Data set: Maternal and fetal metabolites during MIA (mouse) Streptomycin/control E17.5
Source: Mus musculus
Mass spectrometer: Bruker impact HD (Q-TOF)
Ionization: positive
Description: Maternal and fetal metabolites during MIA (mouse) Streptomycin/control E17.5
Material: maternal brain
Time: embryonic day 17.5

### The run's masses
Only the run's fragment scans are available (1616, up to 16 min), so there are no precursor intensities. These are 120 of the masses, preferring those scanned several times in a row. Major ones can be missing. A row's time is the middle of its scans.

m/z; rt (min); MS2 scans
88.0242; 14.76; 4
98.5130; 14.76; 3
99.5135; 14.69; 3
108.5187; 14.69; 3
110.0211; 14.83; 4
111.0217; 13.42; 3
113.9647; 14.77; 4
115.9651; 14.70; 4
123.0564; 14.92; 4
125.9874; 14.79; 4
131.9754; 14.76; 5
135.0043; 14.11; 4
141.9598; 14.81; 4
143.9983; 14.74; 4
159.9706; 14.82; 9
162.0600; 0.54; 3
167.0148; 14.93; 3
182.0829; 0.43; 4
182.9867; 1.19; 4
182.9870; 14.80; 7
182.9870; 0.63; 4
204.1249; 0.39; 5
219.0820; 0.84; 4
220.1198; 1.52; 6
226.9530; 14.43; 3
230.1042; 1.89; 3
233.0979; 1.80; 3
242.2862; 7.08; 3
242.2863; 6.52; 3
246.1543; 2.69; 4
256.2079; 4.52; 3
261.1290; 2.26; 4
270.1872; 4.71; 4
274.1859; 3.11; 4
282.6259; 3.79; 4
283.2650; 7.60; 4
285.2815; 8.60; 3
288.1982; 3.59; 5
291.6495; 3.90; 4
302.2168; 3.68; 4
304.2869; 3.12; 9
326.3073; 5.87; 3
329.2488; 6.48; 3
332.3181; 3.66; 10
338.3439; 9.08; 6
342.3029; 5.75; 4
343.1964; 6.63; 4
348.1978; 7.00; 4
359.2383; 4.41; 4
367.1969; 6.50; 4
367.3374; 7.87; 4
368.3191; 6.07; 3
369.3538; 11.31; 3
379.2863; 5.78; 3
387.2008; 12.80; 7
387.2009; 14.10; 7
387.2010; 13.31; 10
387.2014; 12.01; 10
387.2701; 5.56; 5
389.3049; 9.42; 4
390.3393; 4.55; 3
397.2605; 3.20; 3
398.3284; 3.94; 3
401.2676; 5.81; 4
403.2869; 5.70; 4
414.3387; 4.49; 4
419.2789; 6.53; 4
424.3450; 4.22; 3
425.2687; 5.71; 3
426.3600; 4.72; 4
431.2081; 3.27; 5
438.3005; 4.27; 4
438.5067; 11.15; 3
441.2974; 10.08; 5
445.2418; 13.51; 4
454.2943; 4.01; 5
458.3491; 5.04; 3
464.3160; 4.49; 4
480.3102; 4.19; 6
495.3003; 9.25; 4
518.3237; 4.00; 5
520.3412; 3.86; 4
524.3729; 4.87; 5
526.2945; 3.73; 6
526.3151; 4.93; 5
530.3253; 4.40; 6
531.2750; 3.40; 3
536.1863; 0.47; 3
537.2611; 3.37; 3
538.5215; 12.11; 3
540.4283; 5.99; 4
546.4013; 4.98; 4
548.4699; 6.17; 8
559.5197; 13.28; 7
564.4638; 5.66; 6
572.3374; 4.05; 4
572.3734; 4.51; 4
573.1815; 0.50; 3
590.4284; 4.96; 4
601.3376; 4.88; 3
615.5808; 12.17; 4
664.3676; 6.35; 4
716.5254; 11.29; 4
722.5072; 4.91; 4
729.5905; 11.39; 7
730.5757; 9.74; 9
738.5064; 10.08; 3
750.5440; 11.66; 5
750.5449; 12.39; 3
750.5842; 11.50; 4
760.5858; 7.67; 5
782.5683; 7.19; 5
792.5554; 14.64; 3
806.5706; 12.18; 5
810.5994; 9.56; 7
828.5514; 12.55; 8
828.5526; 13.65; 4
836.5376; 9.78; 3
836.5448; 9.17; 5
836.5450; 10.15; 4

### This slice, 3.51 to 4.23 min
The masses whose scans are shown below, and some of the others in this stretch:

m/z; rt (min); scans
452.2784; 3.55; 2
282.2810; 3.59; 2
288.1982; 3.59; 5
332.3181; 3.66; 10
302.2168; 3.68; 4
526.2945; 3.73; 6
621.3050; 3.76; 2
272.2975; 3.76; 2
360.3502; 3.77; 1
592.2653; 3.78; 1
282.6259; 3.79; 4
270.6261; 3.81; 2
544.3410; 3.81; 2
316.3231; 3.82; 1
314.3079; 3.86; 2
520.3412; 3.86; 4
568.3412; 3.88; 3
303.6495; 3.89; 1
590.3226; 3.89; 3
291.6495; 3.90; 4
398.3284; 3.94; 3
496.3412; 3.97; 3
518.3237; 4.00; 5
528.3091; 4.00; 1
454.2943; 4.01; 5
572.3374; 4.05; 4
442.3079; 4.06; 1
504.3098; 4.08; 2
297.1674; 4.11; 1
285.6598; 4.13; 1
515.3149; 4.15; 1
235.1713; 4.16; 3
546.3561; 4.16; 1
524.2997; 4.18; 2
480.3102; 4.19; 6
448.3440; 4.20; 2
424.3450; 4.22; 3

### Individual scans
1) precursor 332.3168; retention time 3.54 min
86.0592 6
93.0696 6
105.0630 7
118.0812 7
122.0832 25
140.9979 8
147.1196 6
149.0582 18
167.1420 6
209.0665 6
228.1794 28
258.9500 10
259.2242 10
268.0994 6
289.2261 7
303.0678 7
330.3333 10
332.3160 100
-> Tentative composition C19H42NO3+. A better scan would help confirm this.

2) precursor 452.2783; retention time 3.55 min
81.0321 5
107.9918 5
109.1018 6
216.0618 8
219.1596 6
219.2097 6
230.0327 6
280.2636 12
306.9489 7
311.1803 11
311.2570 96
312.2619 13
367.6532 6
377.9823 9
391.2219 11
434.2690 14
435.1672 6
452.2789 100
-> Losses from the precursor: H2O to 434.2690. The ion is C21H43NO7P+.

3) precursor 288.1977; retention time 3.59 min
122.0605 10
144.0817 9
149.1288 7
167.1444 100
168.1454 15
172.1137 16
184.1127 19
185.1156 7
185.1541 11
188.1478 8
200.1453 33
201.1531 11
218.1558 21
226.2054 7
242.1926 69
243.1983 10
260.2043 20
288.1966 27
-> Losses from the precursor: CO to 260.2043, CH2O2 to 242.1926. Tentative composition C18H26NO2+.

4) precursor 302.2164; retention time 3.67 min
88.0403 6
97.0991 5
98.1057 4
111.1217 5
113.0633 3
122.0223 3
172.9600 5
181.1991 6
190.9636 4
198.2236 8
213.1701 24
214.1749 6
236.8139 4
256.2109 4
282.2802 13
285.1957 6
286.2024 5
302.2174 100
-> Losses from the precursor: CH2O2 to 256.2109. Tentative composition C16H32NO2S+. A better scan would help confirm this.

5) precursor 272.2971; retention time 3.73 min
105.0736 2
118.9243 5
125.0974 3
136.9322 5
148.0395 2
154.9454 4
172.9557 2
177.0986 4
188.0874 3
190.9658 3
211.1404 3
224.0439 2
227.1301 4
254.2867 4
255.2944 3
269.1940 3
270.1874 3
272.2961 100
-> Losses from the precursor: H2O to 254.2867. Tentative composition C17H38NO+. A better scan would help confirm this.

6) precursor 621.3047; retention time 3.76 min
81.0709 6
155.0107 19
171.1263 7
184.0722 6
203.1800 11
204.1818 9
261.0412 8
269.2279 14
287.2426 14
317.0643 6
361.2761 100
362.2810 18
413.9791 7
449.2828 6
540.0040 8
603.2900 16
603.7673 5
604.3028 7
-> Likely the lipid LPI 20:4 (C29H49O12P, [M+H]+).

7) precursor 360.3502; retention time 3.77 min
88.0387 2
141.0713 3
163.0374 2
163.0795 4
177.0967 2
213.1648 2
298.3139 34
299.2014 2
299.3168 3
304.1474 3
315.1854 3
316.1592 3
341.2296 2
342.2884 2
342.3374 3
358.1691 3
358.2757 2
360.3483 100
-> Tentative composition C21H46NO3+.

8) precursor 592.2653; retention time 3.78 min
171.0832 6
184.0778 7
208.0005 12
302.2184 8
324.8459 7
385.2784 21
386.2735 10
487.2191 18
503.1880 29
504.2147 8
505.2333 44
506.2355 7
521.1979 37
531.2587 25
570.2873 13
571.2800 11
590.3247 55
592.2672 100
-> The ion is C28H44NNaO9P+. Another ion of the same compound would help confirm this.

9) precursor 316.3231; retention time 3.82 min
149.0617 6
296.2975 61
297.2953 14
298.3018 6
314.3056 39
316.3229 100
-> Formula candidates: C19H42NO2+, score 0.49.

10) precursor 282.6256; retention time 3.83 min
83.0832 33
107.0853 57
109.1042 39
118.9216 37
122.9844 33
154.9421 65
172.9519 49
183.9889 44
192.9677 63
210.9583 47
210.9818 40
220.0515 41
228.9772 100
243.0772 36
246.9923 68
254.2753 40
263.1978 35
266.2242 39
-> Likely inorganic or metal-containing ion. A better scan would help confirm this.

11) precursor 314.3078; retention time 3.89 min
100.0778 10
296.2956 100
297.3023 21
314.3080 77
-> Tentative composition C19H40NO2+. A better scan would help confirm this.

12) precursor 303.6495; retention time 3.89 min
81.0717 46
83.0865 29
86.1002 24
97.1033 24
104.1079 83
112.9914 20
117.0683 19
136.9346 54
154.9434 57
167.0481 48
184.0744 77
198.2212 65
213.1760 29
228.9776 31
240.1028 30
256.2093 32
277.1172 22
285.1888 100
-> Fragments with one fitting formula: 97.1033 C7H13+, 83.0865 C6H11+, 81.0717 C6H9+.

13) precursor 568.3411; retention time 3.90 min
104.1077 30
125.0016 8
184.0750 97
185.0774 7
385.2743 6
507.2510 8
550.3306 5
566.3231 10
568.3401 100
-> [M+H]+ of LPC 22:6, C30H50NO7P (rule-based lipid annotation). The chain is known only by its carbons and double bonds.

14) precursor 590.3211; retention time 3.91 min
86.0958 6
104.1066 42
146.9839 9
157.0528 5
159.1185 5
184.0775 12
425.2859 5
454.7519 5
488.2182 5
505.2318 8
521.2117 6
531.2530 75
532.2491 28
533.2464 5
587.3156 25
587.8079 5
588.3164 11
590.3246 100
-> Comes out with scan 13, and together they fit one molecule, C30H50NO7P, as [M+H]+ there and [M+Na]+ here. Losses from the precursor: C3H9N to 531.2530. A weak lead: LPC 22:6, C30H50NO7P, [M+Na]+.

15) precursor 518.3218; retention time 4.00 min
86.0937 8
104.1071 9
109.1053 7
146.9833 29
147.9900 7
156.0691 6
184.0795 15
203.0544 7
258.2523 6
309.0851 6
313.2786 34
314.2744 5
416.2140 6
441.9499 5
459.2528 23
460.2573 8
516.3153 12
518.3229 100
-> Losses from the precursor: C3H9N to 459.2528. A weak lead: LPC 16:0, C24H50NO7P, [M+Na]+.

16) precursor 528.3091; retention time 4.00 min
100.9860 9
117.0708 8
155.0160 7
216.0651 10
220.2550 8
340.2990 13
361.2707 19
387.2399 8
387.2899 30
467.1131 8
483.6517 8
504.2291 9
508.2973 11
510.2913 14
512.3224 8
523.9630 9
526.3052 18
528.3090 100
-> Losses from the precursor: C2H8NO4P to 387.2899. Assigned ions: 387.2899 C25H39O3+, 216.0651 C5H15NO6P+, 117.0708 C9H9+. Tentative composition C27H47NO7P+.

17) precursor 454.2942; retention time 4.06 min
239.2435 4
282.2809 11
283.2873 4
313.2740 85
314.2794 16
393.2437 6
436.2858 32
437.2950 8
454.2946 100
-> LPE 16:0, C21H44NO7P, [M+H]+; lysophosphatidylethanolamine by its class-specific fragments. Branching and the place of the chain on the backbone are not determined.

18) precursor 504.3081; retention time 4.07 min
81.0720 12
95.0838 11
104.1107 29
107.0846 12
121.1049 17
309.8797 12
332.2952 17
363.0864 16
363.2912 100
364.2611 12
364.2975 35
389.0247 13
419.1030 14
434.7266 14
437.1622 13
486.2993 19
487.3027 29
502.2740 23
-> The ion is best explained as C25H47NO7P+.

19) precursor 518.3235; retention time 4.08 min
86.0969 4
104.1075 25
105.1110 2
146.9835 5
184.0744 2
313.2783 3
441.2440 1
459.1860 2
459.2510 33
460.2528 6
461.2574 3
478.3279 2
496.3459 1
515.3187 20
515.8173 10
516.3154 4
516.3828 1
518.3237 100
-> Losses from the precursor: C3H9N to 459.2510. Fragments: 459.2510 C21H41NaO7P+, 146.9835 C2H5NaO4P+, 104.1075 C5H14NO+. Likely the lipid LPC 16:0 (C24H50NO7P, [M+Na]+).

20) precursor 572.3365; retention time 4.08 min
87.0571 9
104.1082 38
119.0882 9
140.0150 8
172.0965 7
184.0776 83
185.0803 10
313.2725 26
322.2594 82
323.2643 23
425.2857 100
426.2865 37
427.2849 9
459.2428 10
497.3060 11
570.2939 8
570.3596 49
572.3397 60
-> Losses from the precursor: C2H5NO2 to 497.3060. Peaks explained: 425.2857 C24H42O4P+, 322.2594 C16H36NO5+, 184.0776 C12H10NO+, 104.1082 C5H14NO+. Tentative composition C29H51NO8P+.

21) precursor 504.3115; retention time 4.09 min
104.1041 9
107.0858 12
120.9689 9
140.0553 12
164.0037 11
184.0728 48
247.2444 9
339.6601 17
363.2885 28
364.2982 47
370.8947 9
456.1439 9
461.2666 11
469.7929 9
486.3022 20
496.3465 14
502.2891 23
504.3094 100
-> Losses from the precursor: H2O to 486.3022. Tentative composition C25H47NO7P+.

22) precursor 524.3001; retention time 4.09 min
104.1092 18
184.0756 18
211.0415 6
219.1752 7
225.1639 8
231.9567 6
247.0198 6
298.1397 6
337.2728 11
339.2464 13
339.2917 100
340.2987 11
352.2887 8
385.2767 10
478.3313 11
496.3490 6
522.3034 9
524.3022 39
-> Peaks explained: 385.2767 C18H42O6P+, 352.2887 C21H38NO3+, 339.2917 C21H39O3+, 219.1752 C15H23O+, 184.0756 C5H15NO4P+, 104.1092 C5H14NO+. Likely the lipid LPS 18:1 (C24H46NO9P, [M+H]+).

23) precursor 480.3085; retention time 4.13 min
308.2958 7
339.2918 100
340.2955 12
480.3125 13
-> LPE 18:1, C23H46NO7P, [M+H]+; lysophosphatidylethanolamine by its class-specific fragments. Double-bond position and branching are not determined.

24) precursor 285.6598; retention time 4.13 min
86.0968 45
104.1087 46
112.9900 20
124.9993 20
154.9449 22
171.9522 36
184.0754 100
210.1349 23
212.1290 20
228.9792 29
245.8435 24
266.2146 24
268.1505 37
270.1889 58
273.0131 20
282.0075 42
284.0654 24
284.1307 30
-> No confident match or formula.

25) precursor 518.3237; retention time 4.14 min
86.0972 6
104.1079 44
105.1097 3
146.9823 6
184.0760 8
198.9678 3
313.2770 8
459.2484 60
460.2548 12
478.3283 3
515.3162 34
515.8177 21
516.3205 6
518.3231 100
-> Likely the lipid LPC 16:0 (C24H50NO7P, [M+Na]+).

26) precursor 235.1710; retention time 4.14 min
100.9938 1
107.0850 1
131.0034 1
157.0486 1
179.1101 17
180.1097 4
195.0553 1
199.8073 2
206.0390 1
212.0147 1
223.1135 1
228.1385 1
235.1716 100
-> Losses from the precursor: C4H8 to 179.1101. The ion is C15H23O2+. A better scan would help confirm this.

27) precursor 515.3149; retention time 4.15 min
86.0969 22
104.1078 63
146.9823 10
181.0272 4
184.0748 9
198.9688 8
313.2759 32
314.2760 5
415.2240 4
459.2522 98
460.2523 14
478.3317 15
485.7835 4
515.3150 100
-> Losses from the precursor: C4H8 to 459.2522. Fragments with one fitting formula: 104.1078 C5H14NO+, 86.0969 C5H12N+.

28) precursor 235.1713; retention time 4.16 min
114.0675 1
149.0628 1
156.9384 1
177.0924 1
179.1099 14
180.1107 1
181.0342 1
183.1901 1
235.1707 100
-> Losses from the precursor: C4H8 to 179.1099. The ion is C15H23O2+. A better scan would help confirm this.

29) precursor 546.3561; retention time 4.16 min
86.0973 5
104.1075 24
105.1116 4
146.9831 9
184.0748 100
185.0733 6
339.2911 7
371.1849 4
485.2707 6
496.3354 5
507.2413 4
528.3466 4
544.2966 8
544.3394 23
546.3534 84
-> Fragments with one fitting formula: 104.1075 C5H14NO+, 86.0973 C5H12N+. Formula candidates: C26H54NNaO7P+, score 0.48; C30H48N3O6+, score 0.40.

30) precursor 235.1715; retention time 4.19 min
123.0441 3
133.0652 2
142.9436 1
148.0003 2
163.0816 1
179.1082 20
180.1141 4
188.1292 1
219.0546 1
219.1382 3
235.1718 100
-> Likely 3,5-Ditert-butyl-4-hydroxybenzaldehyde, CC(C)(C)c1cc(C=O)cc(C(C)(C)C)c1O (C15H22O2, [M+H]+).
Candidates for C15H22O2 [M+H]+, with the chance of each: 0.89 3,5-Ditert-butyl-4-hydroxybenzaldehyde, CC(C)(C)c1cc(C=O)cc(C(C)(C)C)c1O | 0.05 3,5-Di-tert-butylsalicylaldehyde, CC(C)(C)c1cc(C=O)c(O)c(C(C)(C)C)c1 | 0.06 other

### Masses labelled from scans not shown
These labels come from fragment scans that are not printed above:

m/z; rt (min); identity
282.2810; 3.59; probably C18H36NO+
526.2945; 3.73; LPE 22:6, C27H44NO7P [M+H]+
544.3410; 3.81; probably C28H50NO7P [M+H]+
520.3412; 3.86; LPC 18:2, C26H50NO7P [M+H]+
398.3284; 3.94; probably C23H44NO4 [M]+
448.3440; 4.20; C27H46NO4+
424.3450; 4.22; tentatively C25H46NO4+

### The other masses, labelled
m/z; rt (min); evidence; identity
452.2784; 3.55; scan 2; probably C21H43NO7P+
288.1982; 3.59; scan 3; tentatively C18H26NO2+
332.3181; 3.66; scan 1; tentatively C19H42NO3+
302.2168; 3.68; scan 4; tentatively C16H32NO2S+
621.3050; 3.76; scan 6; likely LPI 20:4, C29H49O12P [M+H]+
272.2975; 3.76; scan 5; tentatively C17H38NO+
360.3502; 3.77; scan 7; tentatively C21H46NO3+
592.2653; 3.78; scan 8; probably C28H44NNaO9P+
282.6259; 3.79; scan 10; probably an inorganic or metal-containing ion
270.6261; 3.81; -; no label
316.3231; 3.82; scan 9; no label
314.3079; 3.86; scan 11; tentatively C19H40NO2+
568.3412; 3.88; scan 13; LPC 22:6, C30H50NO7P [M+H]+
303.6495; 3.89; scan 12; no label
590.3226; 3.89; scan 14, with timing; probably [M+Na]+ of the molecule that gives 568.3412 (LPC 22:6)
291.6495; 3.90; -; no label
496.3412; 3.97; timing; probably [M+H]+ of the molecule that gives 518.3237 (likely LPC 16:0)
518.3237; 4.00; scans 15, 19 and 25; likely LPC 16:0, C24H50NO7P [M+Na]+
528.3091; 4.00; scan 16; tentatively C27H47NO7P+
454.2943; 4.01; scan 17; LPE 16:0, C21H44NO7P [M+H]+
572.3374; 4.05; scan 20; tentatively C29H51NO8P+
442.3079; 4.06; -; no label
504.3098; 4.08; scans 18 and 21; C25H47NO7P+
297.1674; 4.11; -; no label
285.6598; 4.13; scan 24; no label
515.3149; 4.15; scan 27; no label
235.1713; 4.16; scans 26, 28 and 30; likely 3,5-Ditert-butyl-4-hydroxybenzaldehyde, C15H22O2 [M+H]+, usually a lab contaminant
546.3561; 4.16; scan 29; no label
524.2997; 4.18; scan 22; likely LPS 18:1, C24H46NO9P [M+H]+
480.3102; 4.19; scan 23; LPE 18:1, C23H46NO7P [M+H]+

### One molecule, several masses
- At 3.88 min, 2 masses probably come from one molecule, LPC 22:6 (C30H50NO7P): 568.3412 [M+H]+ and 590.3226 [M+Na]+.
- At 4.00 min, 2 masses probably come from one molecule, likely LPC 16:0 (C24H50NO7P): 518.3237 [M+Na]+ and 496.3412 [M+H]+.